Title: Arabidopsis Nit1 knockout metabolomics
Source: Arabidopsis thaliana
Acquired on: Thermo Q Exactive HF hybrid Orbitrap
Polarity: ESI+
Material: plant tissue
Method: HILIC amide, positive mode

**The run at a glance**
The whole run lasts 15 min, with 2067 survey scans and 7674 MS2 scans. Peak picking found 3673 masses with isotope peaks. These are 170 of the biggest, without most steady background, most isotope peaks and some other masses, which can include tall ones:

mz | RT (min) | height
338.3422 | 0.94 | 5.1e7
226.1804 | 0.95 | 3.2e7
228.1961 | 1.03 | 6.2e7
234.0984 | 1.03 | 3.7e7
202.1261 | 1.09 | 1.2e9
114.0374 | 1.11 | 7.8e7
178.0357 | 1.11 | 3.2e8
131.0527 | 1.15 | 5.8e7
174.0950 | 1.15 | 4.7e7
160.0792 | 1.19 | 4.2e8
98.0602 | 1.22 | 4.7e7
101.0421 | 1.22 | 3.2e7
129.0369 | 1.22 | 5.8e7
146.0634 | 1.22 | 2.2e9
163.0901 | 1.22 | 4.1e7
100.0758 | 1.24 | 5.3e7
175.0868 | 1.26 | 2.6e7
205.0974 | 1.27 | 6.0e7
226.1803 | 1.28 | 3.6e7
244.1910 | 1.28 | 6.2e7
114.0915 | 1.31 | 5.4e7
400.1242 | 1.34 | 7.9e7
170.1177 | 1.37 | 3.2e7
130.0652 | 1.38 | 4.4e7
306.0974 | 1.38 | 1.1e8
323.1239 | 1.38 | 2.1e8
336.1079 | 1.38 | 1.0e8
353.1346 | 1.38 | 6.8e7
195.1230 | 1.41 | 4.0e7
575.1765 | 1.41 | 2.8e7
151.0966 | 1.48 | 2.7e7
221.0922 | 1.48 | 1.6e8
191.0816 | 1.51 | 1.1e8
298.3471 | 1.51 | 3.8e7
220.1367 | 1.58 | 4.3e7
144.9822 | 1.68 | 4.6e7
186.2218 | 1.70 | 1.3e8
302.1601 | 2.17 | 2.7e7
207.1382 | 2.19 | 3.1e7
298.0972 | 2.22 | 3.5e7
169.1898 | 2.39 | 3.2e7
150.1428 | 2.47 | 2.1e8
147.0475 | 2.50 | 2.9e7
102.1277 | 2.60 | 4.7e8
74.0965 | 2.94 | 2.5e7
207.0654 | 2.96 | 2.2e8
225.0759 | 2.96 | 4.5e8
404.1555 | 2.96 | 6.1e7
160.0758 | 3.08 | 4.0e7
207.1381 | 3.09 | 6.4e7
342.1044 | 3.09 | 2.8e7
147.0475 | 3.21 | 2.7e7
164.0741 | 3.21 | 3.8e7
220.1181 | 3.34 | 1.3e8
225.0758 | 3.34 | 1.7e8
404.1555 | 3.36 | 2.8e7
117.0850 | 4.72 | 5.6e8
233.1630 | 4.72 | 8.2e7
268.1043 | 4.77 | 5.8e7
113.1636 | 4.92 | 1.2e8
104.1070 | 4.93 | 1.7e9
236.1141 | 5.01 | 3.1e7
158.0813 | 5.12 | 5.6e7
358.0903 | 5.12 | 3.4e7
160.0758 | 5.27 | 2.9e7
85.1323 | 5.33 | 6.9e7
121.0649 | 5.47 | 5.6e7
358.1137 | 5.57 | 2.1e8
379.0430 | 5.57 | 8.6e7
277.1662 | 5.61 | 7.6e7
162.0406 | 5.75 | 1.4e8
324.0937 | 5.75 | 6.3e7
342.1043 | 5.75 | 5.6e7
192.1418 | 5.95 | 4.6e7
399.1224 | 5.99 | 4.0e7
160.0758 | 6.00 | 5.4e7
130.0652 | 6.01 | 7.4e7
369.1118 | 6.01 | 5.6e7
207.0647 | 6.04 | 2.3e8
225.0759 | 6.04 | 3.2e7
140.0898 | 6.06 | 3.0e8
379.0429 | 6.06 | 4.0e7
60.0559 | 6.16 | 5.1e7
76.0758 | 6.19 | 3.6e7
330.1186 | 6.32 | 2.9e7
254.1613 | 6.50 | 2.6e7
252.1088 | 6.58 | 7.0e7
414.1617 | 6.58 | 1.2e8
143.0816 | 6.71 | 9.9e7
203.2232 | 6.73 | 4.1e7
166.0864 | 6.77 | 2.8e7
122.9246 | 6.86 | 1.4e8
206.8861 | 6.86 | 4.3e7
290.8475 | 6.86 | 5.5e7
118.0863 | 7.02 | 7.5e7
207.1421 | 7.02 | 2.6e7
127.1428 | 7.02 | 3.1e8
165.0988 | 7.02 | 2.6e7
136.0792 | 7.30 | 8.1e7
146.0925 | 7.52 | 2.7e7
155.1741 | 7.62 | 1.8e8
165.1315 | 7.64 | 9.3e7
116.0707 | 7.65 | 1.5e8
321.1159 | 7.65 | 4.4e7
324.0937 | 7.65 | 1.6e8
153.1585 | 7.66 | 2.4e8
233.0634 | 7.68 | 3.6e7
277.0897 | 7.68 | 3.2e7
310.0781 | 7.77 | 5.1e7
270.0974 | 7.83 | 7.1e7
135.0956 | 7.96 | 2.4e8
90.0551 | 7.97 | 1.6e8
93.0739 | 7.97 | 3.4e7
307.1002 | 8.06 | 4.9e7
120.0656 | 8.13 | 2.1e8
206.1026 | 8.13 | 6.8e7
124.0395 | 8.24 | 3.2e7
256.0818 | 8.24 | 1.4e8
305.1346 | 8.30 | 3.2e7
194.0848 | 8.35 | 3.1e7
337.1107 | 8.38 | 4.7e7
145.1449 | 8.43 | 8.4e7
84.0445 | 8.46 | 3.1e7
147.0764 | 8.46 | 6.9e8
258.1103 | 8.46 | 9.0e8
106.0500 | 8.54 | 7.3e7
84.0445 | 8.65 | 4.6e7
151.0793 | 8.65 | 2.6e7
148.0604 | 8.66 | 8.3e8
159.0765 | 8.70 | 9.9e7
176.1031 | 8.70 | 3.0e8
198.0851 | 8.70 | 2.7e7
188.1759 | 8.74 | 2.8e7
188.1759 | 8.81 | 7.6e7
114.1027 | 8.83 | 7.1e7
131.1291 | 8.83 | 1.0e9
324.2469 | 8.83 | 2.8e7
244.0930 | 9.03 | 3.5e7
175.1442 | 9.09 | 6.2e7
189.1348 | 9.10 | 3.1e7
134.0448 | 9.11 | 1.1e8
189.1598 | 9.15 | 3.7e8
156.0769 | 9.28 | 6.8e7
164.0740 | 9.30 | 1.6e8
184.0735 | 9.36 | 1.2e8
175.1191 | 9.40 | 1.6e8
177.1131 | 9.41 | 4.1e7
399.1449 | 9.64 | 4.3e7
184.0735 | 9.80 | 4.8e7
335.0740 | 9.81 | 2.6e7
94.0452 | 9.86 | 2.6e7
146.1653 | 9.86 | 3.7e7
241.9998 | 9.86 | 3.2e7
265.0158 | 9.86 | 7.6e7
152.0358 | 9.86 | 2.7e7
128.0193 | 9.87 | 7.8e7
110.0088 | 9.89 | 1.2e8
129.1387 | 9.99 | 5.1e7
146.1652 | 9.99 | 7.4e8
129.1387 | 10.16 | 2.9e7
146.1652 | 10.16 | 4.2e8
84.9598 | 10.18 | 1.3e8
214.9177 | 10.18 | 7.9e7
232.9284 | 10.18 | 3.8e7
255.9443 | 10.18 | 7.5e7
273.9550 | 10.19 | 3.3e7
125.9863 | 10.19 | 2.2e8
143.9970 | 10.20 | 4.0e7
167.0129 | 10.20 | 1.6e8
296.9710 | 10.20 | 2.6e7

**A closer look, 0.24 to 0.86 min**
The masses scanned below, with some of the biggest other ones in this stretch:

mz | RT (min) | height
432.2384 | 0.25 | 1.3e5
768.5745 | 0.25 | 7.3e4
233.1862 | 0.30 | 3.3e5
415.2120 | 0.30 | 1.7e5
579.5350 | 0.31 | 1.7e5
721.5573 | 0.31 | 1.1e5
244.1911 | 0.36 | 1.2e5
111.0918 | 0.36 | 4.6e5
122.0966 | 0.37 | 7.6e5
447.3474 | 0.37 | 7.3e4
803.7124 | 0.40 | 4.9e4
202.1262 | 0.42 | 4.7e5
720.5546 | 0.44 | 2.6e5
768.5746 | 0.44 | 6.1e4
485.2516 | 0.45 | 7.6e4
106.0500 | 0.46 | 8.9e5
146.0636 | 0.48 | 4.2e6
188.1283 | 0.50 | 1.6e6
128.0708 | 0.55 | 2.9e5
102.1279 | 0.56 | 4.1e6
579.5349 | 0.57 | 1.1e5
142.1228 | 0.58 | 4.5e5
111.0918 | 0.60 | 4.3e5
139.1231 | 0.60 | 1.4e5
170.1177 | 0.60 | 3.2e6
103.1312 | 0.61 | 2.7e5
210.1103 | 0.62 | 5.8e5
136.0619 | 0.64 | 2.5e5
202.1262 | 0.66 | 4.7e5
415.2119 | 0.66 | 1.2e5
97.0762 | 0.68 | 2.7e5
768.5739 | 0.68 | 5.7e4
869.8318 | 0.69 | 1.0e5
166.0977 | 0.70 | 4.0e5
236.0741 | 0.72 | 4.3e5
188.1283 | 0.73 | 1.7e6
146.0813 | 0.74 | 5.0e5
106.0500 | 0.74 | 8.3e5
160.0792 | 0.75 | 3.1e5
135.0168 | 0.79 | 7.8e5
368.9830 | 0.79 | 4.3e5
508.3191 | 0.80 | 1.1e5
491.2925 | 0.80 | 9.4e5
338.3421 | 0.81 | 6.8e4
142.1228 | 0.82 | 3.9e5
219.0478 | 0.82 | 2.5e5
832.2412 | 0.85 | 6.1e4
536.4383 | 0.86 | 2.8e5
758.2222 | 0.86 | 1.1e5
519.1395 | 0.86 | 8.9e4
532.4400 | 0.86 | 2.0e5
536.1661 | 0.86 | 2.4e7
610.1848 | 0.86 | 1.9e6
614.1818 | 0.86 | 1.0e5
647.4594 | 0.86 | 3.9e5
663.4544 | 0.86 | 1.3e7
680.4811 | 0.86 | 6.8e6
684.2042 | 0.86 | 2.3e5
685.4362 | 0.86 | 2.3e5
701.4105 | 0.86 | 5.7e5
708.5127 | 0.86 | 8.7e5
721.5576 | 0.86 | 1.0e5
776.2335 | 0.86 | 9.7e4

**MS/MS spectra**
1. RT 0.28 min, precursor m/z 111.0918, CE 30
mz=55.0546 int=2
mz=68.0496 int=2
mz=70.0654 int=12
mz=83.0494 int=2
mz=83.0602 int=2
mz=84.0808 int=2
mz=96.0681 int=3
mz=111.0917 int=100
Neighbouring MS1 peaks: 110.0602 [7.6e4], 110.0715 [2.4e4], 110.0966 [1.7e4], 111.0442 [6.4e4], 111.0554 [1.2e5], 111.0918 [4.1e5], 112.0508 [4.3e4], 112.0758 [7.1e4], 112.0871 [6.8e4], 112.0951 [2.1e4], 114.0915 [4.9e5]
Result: Ion formula C6H11N2+; adduct and structure open.
Peaks: 55.0546 C4H7+ (C2H4N2 lost); 68.0496 C4H6N+ (C2H5N lost); 70.0654 C4H8N+ (C2H3N lost); 83.0602 C4H7N2+ (C2H4 lost); 84.0808 C5H10N+ (HCN lost); 111.0917 C6H11N2+ (precursor)

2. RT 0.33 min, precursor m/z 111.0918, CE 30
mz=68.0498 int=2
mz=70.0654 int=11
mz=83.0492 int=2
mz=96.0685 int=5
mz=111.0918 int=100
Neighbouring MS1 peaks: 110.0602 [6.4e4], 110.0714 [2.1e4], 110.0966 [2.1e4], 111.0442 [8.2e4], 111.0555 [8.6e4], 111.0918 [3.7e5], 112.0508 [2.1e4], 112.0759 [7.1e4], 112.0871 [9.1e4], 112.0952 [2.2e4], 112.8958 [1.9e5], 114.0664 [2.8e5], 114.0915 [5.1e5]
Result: Ion formula C6H11N2+; adduct and structure open.
Peaks: 68.0498 C4H6N+ (C2H5N lost); 70.0654 C4H8N+ (C2H3N lost); 111.0918 C6H11N2+ (precursor)

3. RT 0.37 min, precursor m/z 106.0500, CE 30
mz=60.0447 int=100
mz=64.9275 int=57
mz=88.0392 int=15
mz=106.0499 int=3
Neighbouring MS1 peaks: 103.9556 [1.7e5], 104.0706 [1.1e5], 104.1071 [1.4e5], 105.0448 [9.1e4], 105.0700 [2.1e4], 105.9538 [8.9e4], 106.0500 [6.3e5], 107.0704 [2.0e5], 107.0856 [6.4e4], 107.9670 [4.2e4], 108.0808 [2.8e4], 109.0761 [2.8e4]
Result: Ion C3H8NO3+, likely [M+H]+ of C3H7NO3; structure open. Class: Carboxylic acids and derivatives.
Chance of each structure for C3H7NO3 [M+H]+: SERINE, NC(CO)C(=O)O 0.41; none of these 0.59
Peaks: 60.0447 C2H6NO+ (CH2O2 lost); 88.0392 C3H6NO2+ (H2O lost); 106.0499 C3H8NO3+ (precursor)

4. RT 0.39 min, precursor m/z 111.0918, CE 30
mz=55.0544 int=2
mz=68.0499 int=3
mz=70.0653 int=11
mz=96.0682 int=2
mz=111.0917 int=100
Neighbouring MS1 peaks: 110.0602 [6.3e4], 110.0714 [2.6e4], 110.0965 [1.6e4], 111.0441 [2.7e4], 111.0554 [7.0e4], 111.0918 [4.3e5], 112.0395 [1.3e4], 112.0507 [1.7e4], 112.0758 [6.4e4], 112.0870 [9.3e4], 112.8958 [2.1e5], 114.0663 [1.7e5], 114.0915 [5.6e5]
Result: Ion formula C6H11N2+; adduct and structure open.
Peaks: 55.0544 C4H7+ (C2H4N2 lost); 68.0499 C4H6N+ (C2H5N lost); 70.0653 C4H8N+ (C2H3N lost); 111.0917 C6H11N2+ (precursor)

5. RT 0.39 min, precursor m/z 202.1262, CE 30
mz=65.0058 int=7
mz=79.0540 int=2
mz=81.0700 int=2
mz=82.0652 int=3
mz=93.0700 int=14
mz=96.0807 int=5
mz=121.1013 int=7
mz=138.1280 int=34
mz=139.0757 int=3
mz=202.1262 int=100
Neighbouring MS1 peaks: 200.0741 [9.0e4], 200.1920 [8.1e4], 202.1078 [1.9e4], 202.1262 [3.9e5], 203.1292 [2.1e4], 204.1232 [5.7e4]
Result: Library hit: 9-methanesulfinylnonanenitrile; C10H19NOS; [M+H]+; CS(=O)CCCCCCCCC#N.
Peaks: 79.0540 C6H7+; 81.0700 C6H9+; 82.0652 C5H8N+; 93.0700 C7H9+; 96.0807 C6H10N+; 121.1013 C9H13+; 138.1280 C9H16N+ (CH4OS lost); 202.1262 C10H20NOS+ (precursor)

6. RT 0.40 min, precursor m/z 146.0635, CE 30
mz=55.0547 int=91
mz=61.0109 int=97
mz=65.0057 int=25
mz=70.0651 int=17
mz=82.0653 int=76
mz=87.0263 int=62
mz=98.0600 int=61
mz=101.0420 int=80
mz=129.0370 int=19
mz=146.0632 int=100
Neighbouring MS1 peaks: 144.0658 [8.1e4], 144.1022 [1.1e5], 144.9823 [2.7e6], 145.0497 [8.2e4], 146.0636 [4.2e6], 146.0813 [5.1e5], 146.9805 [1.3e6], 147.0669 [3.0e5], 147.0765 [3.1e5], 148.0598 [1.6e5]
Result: Ion formula C6H12NOS+; adduct and structure open.
Peaks: 55.0547 C4H7+ (C2H5NOS lost); 61.0109 C2H5S+ (C4H7NO lost); 65.0057 CH5OS+ (C5H7N lost); 70.0651 C4H8N+ (C2H4OS lost); 82.0653 C5H8N+ (CH4OS lost); 87.0263 C4H7S+ (C2H5NO lost); 98.0600 C5H8NO+ (CH4S lost); 101.0420 C5H9S+ (CH3NO lost); 129.0370 C6H9OS+ (NH3 lost); 146.0632 C6H12NOS+ (precursor)

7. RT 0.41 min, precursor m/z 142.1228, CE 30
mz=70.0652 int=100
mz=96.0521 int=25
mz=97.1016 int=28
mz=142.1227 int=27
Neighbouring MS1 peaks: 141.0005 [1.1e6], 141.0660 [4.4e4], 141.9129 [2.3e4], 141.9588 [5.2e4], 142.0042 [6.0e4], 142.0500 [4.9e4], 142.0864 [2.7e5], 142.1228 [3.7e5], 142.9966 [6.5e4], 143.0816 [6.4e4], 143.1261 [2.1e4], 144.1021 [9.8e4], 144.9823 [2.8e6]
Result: Ion formula C8H16NO+; adduct and structure open.
Chance of each structure for C8H17NO2 [M+H-H2O]+: 2-aminooctanoic acid, CCCCCCC(N)C(=O)O 0.11; none of these 0.89
Peaks: 70.0652 C4H8N+ (C4H8O lost); 97.1016 C7H13+ (CH3NO lost); 142.1227 C8H16NO+ (precursor)

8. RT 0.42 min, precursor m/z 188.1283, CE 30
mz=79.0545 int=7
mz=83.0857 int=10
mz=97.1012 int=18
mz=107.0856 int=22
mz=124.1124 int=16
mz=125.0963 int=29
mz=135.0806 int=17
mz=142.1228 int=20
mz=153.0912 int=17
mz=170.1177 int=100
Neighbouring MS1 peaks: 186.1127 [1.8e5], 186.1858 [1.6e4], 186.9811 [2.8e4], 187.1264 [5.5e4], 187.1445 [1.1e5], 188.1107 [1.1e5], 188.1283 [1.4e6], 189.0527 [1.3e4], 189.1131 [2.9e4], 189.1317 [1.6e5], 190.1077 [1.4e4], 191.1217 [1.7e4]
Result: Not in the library, but it fragments like Azelaic acid (O=C(O)CCCCCCCC(=O)O) offset by -0.9840 = +HN -O. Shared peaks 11, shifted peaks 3. Formula C9H17NO3, [M+H]+. Probably O replaced by NH (such as acid to amide); the site is not known. The link is tentative.
Peaks: 79.0545 C6H7+; 83.0857 C6H11+; 97.1012 C7H13+ (C2H5NO3 lost); 107.0856 C8H11+; 124.1124 C8H14N+ (CH2O2 + H2O lost); 125.0963 C8H13O+ (CH5NO2 lost); 135.0806 C9H11O+ (2 H2O + NH3 lost); 142.1228 C8H16NO+ (CH2O2 lost); 153.0912 C9H13O2+ (H2O + NH3 lost); 170.1177 C9H16NO2+ (H2O lost)

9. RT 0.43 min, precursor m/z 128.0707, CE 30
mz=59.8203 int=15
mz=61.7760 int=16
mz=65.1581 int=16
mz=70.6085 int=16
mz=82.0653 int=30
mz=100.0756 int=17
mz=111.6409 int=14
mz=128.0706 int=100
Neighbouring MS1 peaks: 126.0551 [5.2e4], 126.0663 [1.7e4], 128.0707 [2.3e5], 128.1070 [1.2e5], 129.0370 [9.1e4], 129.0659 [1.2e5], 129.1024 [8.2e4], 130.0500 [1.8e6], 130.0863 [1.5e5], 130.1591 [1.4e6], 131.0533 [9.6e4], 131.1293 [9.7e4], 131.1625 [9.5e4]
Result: Ion formula C6H10NO2+; adduct and structure open. A better scan would help confirm this.

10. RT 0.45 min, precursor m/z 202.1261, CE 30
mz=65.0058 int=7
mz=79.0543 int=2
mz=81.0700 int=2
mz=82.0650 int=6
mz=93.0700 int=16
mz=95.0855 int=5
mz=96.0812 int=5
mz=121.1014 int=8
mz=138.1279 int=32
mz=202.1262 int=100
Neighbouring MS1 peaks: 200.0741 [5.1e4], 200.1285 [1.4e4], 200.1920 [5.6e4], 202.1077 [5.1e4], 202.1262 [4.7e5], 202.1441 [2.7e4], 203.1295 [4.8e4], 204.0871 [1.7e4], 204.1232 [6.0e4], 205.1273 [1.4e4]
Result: 9-methanesulfinylnonanenitrile, C10H19NOS, [M+H]+, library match (level 2). SMILES CS(=O)CCCCCCCCC#N.
Peaks: 79.0543 C6H7+; 81.0700 C6H9+; 82.0650 C5H8N+; 93.0700 C7H9+; 95.0855 C7H11+; 96.0812 C6H10N+; 121.1014 C9H13+; 138.1279 C9H16N+ (CH4OS lost); 202.1262 C10H20NOS+ (precursor)

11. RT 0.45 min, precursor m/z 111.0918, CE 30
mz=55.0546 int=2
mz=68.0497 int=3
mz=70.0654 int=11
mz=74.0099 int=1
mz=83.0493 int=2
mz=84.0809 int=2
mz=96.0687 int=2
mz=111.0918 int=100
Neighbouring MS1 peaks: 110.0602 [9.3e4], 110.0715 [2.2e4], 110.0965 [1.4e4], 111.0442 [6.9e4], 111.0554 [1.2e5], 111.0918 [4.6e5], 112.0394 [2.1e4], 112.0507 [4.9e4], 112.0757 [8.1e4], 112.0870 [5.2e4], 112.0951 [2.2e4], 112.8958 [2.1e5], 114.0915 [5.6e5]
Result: Ion formula C6H11N2+; adduct and structure open.
Peaks: 55.0546 C4H7+ (C2H4N2 lost); 68.0497 C4H6N+ (C2H5N lost); 70.0654 C4H8N+ (C2H3N lost); 84.0809 C5H10N+ (HCN lost); 111.0918 C6H11N2+ (precursor)

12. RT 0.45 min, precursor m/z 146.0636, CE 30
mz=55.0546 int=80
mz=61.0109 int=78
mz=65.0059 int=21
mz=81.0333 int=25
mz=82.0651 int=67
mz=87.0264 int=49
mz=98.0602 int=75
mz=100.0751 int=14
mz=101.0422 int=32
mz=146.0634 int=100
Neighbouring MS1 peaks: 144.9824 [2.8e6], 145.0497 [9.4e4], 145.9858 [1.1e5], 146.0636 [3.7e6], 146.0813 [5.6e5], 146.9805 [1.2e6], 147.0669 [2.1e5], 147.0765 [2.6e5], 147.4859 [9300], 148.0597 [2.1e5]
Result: Ion formula C6H12NOS+; adduct and structure open.
Peaks: 55.0546 C4H7+ (C2H5NOS lost); 61.0109 C2H5S+ (C4H7NO lost); 65.0059 CH5OS+ (C5H7N lost); 81.0333 C5H5O+; 82.0651 C5H8N+ (CH4OS lost); 87.0264 C4H7S+ (C2H5NO lost); 98.0602 C5H8NO+ (CH4S lost); 100.0751 C5H10NO+ (CH2S lost); 101.0422 C5H9S+ (CH3NO lost); 146.0634 C6H12NOS+ (precursor)

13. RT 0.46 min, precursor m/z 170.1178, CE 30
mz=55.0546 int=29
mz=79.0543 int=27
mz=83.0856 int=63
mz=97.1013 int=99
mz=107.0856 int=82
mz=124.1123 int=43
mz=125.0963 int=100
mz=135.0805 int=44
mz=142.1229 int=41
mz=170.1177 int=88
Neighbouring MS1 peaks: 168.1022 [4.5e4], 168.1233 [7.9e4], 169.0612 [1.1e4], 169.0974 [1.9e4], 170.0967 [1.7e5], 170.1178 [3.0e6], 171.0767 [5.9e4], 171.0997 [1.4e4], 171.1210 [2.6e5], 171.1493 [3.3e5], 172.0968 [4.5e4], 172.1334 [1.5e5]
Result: Ion formula C9H16NO2+; adduct and structure open.
Peaks: 55.0546 C4H7+; 79.0543 C6H7+ (C3H9NO2 lost); 83.0856 C6H11+ (C3H5NO2 lost); 97.1013 C7H13+ (C2H3NO2 lost); 107.0856 C8H11+ (CH5NO2 lost); 124.1123 C8H14N+ (CH2O2 lost); 125.0963 C8H13O+ (CH3NO lost); 135.0805 C9H11O+ (H2O + NH3 lost); 142.1229 C8H16NO+ (CO lost); 170.1177 C9H16NO2+ (precursor)

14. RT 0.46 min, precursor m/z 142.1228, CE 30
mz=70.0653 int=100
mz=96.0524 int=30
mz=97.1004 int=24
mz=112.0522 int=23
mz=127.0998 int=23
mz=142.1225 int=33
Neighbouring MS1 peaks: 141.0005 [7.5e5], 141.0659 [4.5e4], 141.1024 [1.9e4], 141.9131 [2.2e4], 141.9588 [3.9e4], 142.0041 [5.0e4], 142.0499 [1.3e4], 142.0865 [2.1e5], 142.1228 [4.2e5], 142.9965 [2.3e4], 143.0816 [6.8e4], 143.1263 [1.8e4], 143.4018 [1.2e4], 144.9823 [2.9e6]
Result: Ion formula C8H16NO+; adduct and structure open.
Peaks: 70.0653 C4H8N+ (C4H8O lost); 97.1004 C7H13+ (CH3NO lost); 142.1225 C8H16NO+ (precursor)

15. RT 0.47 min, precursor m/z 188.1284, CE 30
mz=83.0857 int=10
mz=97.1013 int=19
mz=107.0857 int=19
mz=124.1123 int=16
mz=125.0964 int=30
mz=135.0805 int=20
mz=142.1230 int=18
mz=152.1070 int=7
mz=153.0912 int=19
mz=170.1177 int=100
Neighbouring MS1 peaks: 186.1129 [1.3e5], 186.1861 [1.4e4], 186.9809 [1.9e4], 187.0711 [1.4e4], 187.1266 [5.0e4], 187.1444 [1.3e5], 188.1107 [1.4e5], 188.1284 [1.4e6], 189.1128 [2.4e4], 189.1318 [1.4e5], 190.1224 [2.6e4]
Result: Ion C9H18NO3+, likely [M+H]+ of C9H17NO3; structure open.
Chance of each structure for C9H17NO3 [M+H]+: 9-amino-9-oxononanoic acid, NC(=O)CCCCCCCC(=O)O 0.35; 8-amino-7-oxononanoic acid, CC(N)C(=O)CCCCCC(=O)O 0.07; 8-amino-2-methyl-8-oxooctanoic acid, CC(CCCCCC(N)=O)C(=O)O 0.05; none of these 0.53
Peaks: 83.0857 C6H11+; 97.1013 C7H13+ (C2H5NO3 lost); 107.0857 C8H11+; 124.1123 C8H14N+ (CH2O2 + H2O lost); 125.0964 C8H13O+ (CH5NO2 lost); 135.0805 C9H11O+ (2 H2O + NH3 lost); 142.1230 C8H16NO+ (CH2O2 lost); 152.1070 C9H14NO+ (2 H2O lost); 153.0912 C9H13O2+ (H2O + NH3 lost); 170.1177 C9H16NO2+ (H2O lost)

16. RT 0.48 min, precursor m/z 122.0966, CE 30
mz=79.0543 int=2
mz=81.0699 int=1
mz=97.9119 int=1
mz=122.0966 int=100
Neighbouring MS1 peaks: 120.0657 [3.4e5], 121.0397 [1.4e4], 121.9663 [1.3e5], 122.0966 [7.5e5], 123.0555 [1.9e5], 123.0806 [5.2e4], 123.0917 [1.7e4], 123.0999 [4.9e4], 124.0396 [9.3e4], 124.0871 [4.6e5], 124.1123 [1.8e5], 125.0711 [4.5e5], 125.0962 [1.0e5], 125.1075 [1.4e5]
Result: Ion formula C8H12N+; adduct and structure open.
Peaks: 79.0543 C6H7+ (C2H5N lost); 81.0699 C6H9+ (C2H3N lost); 122.0966 C8H12N+ (precursor)

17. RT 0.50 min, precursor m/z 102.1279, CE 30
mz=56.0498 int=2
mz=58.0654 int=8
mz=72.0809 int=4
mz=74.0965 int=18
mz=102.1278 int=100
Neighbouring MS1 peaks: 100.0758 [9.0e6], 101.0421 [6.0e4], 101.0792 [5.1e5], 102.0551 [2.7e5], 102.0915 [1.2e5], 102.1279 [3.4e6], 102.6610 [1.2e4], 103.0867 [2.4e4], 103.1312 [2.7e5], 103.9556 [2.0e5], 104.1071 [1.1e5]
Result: Ion C6H16N+, likely [M+H]+ of C6H15N; structure open.
Chance of each structure for C6H15N [M+H]+: Triethylamine, CCN(CC)CC 0.45; none of these 0.55
Peaks: 58.0654 C3H8N+ (C3H8 lost); 72.0809 C4H10N+ (C2H6 lost); 74.0965 C4H12N+ (C2H4 lost); 102.1278 C6H16N+ (precursor)

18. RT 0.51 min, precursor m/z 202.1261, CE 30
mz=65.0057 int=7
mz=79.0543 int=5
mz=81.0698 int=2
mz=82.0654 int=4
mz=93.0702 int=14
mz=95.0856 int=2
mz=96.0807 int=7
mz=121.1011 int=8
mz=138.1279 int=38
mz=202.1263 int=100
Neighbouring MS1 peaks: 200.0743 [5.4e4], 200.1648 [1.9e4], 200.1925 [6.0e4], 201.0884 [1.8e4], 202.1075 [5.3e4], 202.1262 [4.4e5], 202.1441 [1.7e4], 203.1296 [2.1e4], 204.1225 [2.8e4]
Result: Tentative: 9-methanesulfinylnonanenitrile (C10H19NOS, [M+H]+), CS(=O)CCCCCCCCC#N, or a close isomer.
Peaks: 79.0543 C6H7+; 81.0698 C6H9+; 82.0654 C5H8N+; 93.0702 C7H9+; 95.0856 C7H11+; 96.0807 C6H10N+; 121.1011 C9H13+; 138.1279 C9H16N+ (CH4OS lost); 202.1263 C10H20NOS+ (precursor)

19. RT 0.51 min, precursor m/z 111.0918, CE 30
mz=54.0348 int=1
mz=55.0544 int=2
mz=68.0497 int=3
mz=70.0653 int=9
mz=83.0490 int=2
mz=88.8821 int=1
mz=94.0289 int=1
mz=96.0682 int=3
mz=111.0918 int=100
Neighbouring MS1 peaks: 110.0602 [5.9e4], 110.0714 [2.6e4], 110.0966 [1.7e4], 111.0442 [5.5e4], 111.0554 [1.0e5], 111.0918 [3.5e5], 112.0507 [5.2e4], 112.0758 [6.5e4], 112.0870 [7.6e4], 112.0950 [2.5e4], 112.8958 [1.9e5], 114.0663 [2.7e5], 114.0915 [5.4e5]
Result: Ion formula C6H11N2+; adduct and structure open.
Peaks: 54.0348 C3H4N+ (C3H7N lost); 55.0544 C4H7+ (C2H4N2 lost); 68.0497 C4H6N+ (C2H5N lost); 70.0653 C4H8N+ (C2H3N lost); 111.0918 C6H11N2+ (precursor)

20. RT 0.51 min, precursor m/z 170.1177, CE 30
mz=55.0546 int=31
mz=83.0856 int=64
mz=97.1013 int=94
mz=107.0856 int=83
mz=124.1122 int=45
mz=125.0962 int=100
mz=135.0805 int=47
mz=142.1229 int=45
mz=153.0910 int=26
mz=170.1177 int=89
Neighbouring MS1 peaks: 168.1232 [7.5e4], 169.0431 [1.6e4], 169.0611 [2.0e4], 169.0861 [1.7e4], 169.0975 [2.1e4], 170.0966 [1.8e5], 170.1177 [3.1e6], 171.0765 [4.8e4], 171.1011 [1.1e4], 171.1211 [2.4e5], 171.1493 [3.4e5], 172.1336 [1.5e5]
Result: Ion formula C9H16NO2+; adduct and structure open.
Peaks: 55.0546 C4H7+; 83.0856 C6H11+ (C3H5NO2 lost); 97.1013 C7H13+ (C2H3NO2 lost); 107.0856 C8H11+ (CH5NO2 lost); 124.1122 C8H14N+ (CH2O2 lost); 125.0962 C8H13O+ (CH3NO lost); 135.0805 C9H11O+ (H2O + NH3 lost); 142.1229 C8H16NO+ (CO lost); 153.0910 C9H13O2+ (NH3 lost); 170.1177 C9H16NO2+ (precursor)

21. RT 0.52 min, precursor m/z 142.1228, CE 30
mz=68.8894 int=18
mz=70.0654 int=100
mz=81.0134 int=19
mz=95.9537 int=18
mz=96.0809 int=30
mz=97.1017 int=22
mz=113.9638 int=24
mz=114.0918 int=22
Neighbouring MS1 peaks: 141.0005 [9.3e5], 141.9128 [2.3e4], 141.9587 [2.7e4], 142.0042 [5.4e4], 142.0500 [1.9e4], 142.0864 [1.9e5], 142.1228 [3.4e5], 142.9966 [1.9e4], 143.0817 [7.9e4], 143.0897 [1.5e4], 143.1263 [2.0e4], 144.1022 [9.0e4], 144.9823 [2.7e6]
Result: Ion formula C8H16NO+; adduct and structure open.
Peaks: 70.0654 C4H8N+ (C4H8O lost); 96.0809 C6H10N+ (C2H6O lost); 97.1017 C7H13+ (CH3NO lost); 114.0918 C6H12NO+ (C2H4 lost)

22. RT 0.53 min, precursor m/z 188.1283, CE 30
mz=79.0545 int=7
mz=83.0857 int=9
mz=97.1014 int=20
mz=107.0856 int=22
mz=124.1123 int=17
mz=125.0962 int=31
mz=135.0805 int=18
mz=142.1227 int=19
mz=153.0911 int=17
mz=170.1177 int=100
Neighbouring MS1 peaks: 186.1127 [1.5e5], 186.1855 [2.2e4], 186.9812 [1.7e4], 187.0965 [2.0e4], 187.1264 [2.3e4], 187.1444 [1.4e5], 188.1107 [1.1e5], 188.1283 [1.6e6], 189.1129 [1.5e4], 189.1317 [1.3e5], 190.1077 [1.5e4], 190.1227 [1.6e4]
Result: Ion C9H18NO3+, likely [M+H]+ of C9H17NO3; structure open.
Chance of each structure for C9H17NO3 [M+H]+: 9-amino-9-oxononanoic acid, NC(=O)CCCCCCCC(=O)O 0.35; 8-amino-7-oxononanoic acid, CC(N)C(=O)CCCCCC(=O)O 0.07; 8-amino-2-methyl-8-oxooctanoic acid, CC(CCCCCC(N)=O)C(=O)O 0.05; none of these 0.53
Peaks: 79.0545 C6H7+; 83.0857 C6H11+; 97.1014 C7H13+ (C2H5NO3 lost); 107.0856 C8H11+; 124.1123 C8H14N+ (CH2O2 + H2O lost); 125.0962 C8H13O+ (CH5NO2 lost); 135.0805 C9H11O+ (2 H2O + NH3 lost); 142.1227 C8H16NO+ (CH2O2 lost); 153.0911 C9H13O2+ (H2O + NH3 lost); 170.1177 C9H16NO2+ (H2O lost)

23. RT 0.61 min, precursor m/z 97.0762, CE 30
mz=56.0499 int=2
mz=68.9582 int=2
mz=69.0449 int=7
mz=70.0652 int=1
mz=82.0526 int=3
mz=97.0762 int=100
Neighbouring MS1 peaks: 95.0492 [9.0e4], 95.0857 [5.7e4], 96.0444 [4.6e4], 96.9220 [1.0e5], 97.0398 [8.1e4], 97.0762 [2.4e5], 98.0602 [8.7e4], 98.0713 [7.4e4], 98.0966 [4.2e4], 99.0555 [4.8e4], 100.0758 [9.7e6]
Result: Ion C5H9N2+, likely [M+H]+ of C5H8N2; structure open.
Peaks: 56.0499 C3H6N+ (C2H3N lost); 69.0449 C3H5N2+ (C2H4 lost); 70.0652 C4H8N+ (HCN lost); 97.0762 C5H9N2+ (precursor)

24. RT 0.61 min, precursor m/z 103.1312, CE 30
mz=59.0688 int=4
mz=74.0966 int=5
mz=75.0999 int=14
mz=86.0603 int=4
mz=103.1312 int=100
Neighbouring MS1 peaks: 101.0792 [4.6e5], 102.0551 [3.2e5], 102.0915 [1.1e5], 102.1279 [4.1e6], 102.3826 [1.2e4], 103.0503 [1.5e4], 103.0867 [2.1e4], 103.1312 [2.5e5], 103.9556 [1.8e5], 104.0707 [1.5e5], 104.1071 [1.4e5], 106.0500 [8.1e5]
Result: Ion formula C6H16N+; adduct and structure open. The selected precursor is its M+1 isotope peak.

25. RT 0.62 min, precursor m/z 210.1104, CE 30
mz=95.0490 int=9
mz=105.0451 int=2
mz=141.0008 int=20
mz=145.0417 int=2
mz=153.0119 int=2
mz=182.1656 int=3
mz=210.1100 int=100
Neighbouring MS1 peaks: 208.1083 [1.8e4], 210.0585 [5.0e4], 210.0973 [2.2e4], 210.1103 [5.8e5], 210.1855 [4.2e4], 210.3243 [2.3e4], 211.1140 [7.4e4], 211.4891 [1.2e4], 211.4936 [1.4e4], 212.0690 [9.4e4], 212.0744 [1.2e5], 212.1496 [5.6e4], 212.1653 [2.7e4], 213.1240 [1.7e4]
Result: Best ion formula, uncertain: C9H17NNaO3+. This ion alone may not settle the call.

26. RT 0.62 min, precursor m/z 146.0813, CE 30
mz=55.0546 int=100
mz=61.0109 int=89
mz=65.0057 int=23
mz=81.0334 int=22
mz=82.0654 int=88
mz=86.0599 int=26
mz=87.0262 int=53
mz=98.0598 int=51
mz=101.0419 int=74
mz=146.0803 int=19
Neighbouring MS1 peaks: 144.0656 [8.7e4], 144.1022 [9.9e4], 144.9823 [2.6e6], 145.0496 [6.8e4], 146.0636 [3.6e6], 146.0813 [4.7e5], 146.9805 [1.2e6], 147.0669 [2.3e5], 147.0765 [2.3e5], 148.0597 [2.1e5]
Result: [M+H]+ of C6H11NO3; a weak lead is N-Isobutyrylglycine, CC(C)C(=O)NCC(=O)O or something close to it. The spectrum may be mixed.
Chance of each structure for C6H11NO3 [M+H]+: N-Isobutyrylglycine, CC(C)C(=O)NCC(=O)O 0.21; O=C(O)C1CCC(O)CN1 0.04; none of these 0.75
Peaks: 55.0546 C4H7+ (C2H5NO3 lost); 81.0334 C5H5O+; 82.0654 C5H8N+ (CH2O2 + H2O lost); 86.0599 C4H8NO+ (C2H4O2 lost); 98.0598 C5H8NO+ (CH4O2 lost); 146.0803 C6H12NO3+ (precursor)

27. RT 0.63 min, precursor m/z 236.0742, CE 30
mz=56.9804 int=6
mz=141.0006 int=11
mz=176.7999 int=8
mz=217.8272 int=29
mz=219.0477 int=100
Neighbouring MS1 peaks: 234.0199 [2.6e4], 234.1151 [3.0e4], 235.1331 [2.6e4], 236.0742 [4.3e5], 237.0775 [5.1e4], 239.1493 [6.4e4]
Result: Best ion formula, uncertain: C12H14NO2S+.
Peaks: 56.9804 C2HS+; 141.0006 C6H5O2S+ (C6H9N lost); 219.0477 C12H11O2S+ (NH3 lost)

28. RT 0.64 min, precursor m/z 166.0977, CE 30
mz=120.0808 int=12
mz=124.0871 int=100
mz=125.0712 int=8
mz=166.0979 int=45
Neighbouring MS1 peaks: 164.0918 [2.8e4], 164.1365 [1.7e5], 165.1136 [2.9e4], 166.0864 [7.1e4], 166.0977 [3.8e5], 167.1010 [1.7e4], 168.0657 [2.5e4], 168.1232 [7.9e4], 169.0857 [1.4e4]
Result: Ion C8H12N3O+, likely [M+H]+ of C8H11N3O; structure open.
Peaks: 124.0871 C6H10N3+ (C2H2O lost); 125.0712 C6H9N2O+ (C2H3N lost); 166.0979 C8H12N3O+ (precursor)

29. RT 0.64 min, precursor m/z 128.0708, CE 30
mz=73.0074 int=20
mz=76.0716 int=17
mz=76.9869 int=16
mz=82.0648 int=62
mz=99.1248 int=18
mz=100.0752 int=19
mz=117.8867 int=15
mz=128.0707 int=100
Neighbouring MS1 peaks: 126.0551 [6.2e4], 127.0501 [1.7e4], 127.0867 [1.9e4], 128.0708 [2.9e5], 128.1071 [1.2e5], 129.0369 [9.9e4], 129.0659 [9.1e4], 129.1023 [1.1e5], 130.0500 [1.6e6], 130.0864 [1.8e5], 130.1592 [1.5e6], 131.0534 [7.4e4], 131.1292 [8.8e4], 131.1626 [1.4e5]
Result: Ion formula C6H10NO2+; adduct and structure open.

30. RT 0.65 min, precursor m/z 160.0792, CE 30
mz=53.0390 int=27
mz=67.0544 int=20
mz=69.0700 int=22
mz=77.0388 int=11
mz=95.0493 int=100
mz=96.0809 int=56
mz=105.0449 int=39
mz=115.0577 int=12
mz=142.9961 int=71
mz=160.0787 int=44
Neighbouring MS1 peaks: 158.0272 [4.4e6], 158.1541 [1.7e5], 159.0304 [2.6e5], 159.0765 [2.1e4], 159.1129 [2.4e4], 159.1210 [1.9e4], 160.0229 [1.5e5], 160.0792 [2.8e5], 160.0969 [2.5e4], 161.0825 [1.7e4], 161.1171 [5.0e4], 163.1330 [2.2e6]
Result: [M+H]+ of C7H13NOS; a weak lead is 6-methylsulfinylhexanenitrile, C[S+]([O-])CCCCCC#N or something close to it.
Chance of each structure for C7H13NOS [M+H]+: 6-methylsulfinylhexanenitrile, C[S+]([O-])CCCCCC#N 0.37; 6-(methylthio)hexanenitrile oxide, CSCCCCCC#[N+][O-] 0.07; none of these 0.56
Peaks: 53.0390 C4H5+; 67.0544 C5H7+ (C2H7NOS lost); 69.0700 C5H9+ (C2H5NOS lost); 77.0388 C6H5+; 95.0493 C6H7O+; 96.0809 C6H10N+ (CH4OS lost); 115.0577 C6H11S+ (CH3NO lost); 160.0787 C7H14NOS+ (precursor)

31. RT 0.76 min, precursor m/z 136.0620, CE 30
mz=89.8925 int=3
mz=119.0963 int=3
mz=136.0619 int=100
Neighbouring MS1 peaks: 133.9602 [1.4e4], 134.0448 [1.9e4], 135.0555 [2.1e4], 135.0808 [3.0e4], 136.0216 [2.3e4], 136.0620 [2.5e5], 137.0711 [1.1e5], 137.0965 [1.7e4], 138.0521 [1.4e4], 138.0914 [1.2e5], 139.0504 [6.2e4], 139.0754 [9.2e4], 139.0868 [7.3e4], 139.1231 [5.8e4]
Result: Ion formula C5H6N5+; adduct and structure open. A better scan would help confirm this.

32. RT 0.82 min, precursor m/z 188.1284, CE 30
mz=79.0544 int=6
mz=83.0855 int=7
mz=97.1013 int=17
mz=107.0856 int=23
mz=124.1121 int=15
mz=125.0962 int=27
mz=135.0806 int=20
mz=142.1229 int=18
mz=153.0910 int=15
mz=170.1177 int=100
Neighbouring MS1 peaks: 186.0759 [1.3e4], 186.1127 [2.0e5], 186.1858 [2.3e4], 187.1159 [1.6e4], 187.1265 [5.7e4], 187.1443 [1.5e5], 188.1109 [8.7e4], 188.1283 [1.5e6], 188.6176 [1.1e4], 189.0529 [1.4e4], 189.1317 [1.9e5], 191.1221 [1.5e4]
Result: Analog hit: Azelaic acid | O=C(O)CCCCCCCC(=O)O | [M+H]+ | delta -0.9840 | +HN -O. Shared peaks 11, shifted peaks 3. That gives C9H17NO3 ([M+H]+). Reads as O replaced by NH (such as acid to amide). Treat the relationship as a lead only.
Peaks: 79.0544 C6H7+; 83.0855 C6H11+; 97.1013 C7H13+ (C2H5NO3 lost); 107.0856 C8H11+; 124.1121 C8H14N+ (CH2O2 + H2O lost); 125.0962 C8H13O+ (CH5NO2 lost); 135.0806 C9H11O+ (2 H2O + NH3 lost); 142.1229 C8H16NO+ (CH2O2 lost); 153.0910 C9H13O2+ (H2O + NH3 lost); 170.1177 C9H16NO2+ (H2O lost)

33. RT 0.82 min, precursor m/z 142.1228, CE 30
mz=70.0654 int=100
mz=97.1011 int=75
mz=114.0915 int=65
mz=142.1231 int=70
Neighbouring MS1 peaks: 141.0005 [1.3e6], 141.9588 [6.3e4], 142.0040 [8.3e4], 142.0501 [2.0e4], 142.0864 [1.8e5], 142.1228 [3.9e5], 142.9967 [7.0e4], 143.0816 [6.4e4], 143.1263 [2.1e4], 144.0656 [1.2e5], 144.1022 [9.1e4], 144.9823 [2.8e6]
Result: Ion formula C8H16NO+; adduct and structure open. Possibly formed in the source.
Peaks: 70.0654 C4H8N+ (C4H8O lost); 97.1011 C7H13+ (CH3NO lost); 114.0915 C6H12NO+ (C2H4 lost); 142.1231 C8H16NO+ (precursor)

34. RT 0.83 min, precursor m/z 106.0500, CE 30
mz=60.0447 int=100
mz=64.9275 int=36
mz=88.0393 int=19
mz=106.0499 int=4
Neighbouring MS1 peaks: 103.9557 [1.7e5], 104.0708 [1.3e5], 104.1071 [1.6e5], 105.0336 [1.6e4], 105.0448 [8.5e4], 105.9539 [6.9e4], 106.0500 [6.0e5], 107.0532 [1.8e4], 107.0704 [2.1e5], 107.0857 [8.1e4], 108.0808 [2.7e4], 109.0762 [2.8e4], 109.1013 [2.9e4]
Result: Ion C3H8NO3+, likely [M+H]+ of C3H7NO3; structure open.
Chance of each structure for C3H7NO3 [M+H]+: SERINE, NC(CO)C(=O)O 0.41; none of these 0.59
Peaks: 60.0447 C2H6NO+ (CH2O2 lost); 88.0393 C3H6NO2+ (H2O lost); 106.0499 C3H8NO3+ (precursor)

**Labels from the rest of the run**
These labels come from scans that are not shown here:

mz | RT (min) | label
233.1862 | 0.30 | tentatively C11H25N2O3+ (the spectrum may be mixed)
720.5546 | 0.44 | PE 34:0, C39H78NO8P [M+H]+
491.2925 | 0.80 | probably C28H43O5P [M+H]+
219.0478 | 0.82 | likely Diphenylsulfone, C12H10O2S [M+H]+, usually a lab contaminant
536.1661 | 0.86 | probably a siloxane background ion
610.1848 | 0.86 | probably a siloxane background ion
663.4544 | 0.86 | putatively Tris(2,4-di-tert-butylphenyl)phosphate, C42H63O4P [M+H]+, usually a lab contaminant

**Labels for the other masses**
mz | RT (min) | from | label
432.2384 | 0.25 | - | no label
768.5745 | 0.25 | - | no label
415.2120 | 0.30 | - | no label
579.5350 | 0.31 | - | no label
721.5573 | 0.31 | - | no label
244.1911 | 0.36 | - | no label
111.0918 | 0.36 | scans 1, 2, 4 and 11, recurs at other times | C6H11N2+ (perhaps background, or a peak's tail)
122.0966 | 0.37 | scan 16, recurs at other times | C8H12N+ (perhaps background, or a peak's tail)
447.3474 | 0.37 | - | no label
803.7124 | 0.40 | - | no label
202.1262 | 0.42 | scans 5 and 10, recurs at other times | putatively 9-methanesulfinylnonanenitrile, C10H19NOS [M+H]+ (perhaps background, or a peak's tail)
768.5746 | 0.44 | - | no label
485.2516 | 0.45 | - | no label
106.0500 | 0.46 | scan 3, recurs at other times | probably C3H7NO3 [M+H]+ (perhaps background, or a peak's tail)
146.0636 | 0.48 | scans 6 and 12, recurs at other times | C6H12NOS+ (perhaps background, or a peak's tail)
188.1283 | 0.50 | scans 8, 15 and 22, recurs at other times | probably C9H17NO3 [M+H]+ (perhaps background, or a peak's tail)
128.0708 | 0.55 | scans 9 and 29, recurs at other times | probably C6H10NO2+ (perhaps background, or a peak's tail)
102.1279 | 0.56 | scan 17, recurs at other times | probably C6H15N [M+H]+ (perhaps background, or a peak's tail)
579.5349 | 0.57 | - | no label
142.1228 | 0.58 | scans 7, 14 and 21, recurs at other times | C8H16NO+ (perhaps background, or a peak's tail)
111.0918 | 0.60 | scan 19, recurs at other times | C6H11N2+ (perhaps background, or a peak's tail)
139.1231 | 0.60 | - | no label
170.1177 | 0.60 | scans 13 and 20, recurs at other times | C9H16NO2+ (perhaps background, or a peak's tail)
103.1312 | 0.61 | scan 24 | perhaps an isotope peak of C6H16N+
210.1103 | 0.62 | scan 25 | tentatively C9H17NNaO3+
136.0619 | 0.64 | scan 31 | probably C5H6N5+
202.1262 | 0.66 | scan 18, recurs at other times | tentatively 9-methanesulfinylnonanenitrile or an isomer, C10H19NOS [M+H]+ (perhaps background, or a peak's tail)
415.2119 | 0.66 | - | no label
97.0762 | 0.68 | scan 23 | probably C5H8N2 [M+H]+
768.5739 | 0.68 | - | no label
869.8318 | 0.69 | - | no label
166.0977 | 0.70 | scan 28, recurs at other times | probably C8H11N3O [M+H]+ (perhaps background, or a peak's tail)
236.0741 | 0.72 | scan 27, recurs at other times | tentatively C12H14NO2S+ (perhaps background, or a peak's tail)
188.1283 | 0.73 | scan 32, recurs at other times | probably C9H17NO3 [M+H]+ (perhaps background, or a peak's tail)
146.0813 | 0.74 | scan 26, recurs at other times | tentatively N-Isobutyrylglycine or an isomer, C6H11NO3 [M+H]+ (the spectrum may be mixed) (perhaps background, or a peak's tail)
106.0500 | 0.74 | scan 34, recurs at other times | probably C3H7NO3 [M+H]+ (perhaps background, or a peak's tail)
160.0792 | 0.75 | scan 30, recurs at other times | tentatively 6-methylsulfinylhexanenitrile or an isomer, C7H13NOS [M+H]+ (perhaps background, or a peak's tail)
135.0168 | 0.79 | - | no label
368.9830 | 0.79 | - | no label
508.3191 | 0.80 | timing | probably [M+NH4]+ of the molecule that gives 491.2925 (C28H43O5P)
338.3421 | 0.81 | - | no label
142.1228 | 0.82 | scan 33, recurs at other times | C8H16NO+ (perhaps background, or a peak's tail)
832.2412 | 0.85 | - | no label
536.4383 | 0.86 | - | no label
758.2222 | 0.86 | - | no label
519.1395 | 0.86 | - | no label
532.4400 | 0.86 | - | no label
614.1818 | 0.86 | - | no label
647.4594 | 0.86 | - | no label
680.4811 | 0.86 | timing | probably [M+NH4]+ of the molecule that gives 663.4544 (putatively Tris(2,4-di-tert-butylphenyl)phosphate), usually a lab contaminant
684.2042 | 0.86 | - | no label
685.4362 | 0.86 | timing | probably [M+Na]+ of the molecule that gives 663.4544 (putatively Tris(2,4-di-tert-butylphenyl)phosphate), usually a lab contaminant
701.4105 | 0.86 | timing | probably [M+K]+ of the molecule that gives 663.4544 (putatively Tris(2,4-di-tert-butylphenyl)phosphate), usually a lab contaminant
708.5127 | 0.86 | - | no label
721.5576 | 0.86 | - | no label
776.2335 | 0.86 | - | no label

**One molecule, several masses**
- At 0.80 min, 2 masses probably come from one molecule, C28H43O5P: 491.2925 [M+H]+ and 508.3191 [M+NH4]+.
- At 0.86 min, 4 masses probably come from one molecule, putatively Tris(2,4-di-tert-butylphenyl)phosphate (C42H63O4P), usually a lab contaminant: 663.4544 [M+H]+, 685.4362 [M+Na]+, 680.4811 [M+NH4]+ and 701.4105 [M+K]+.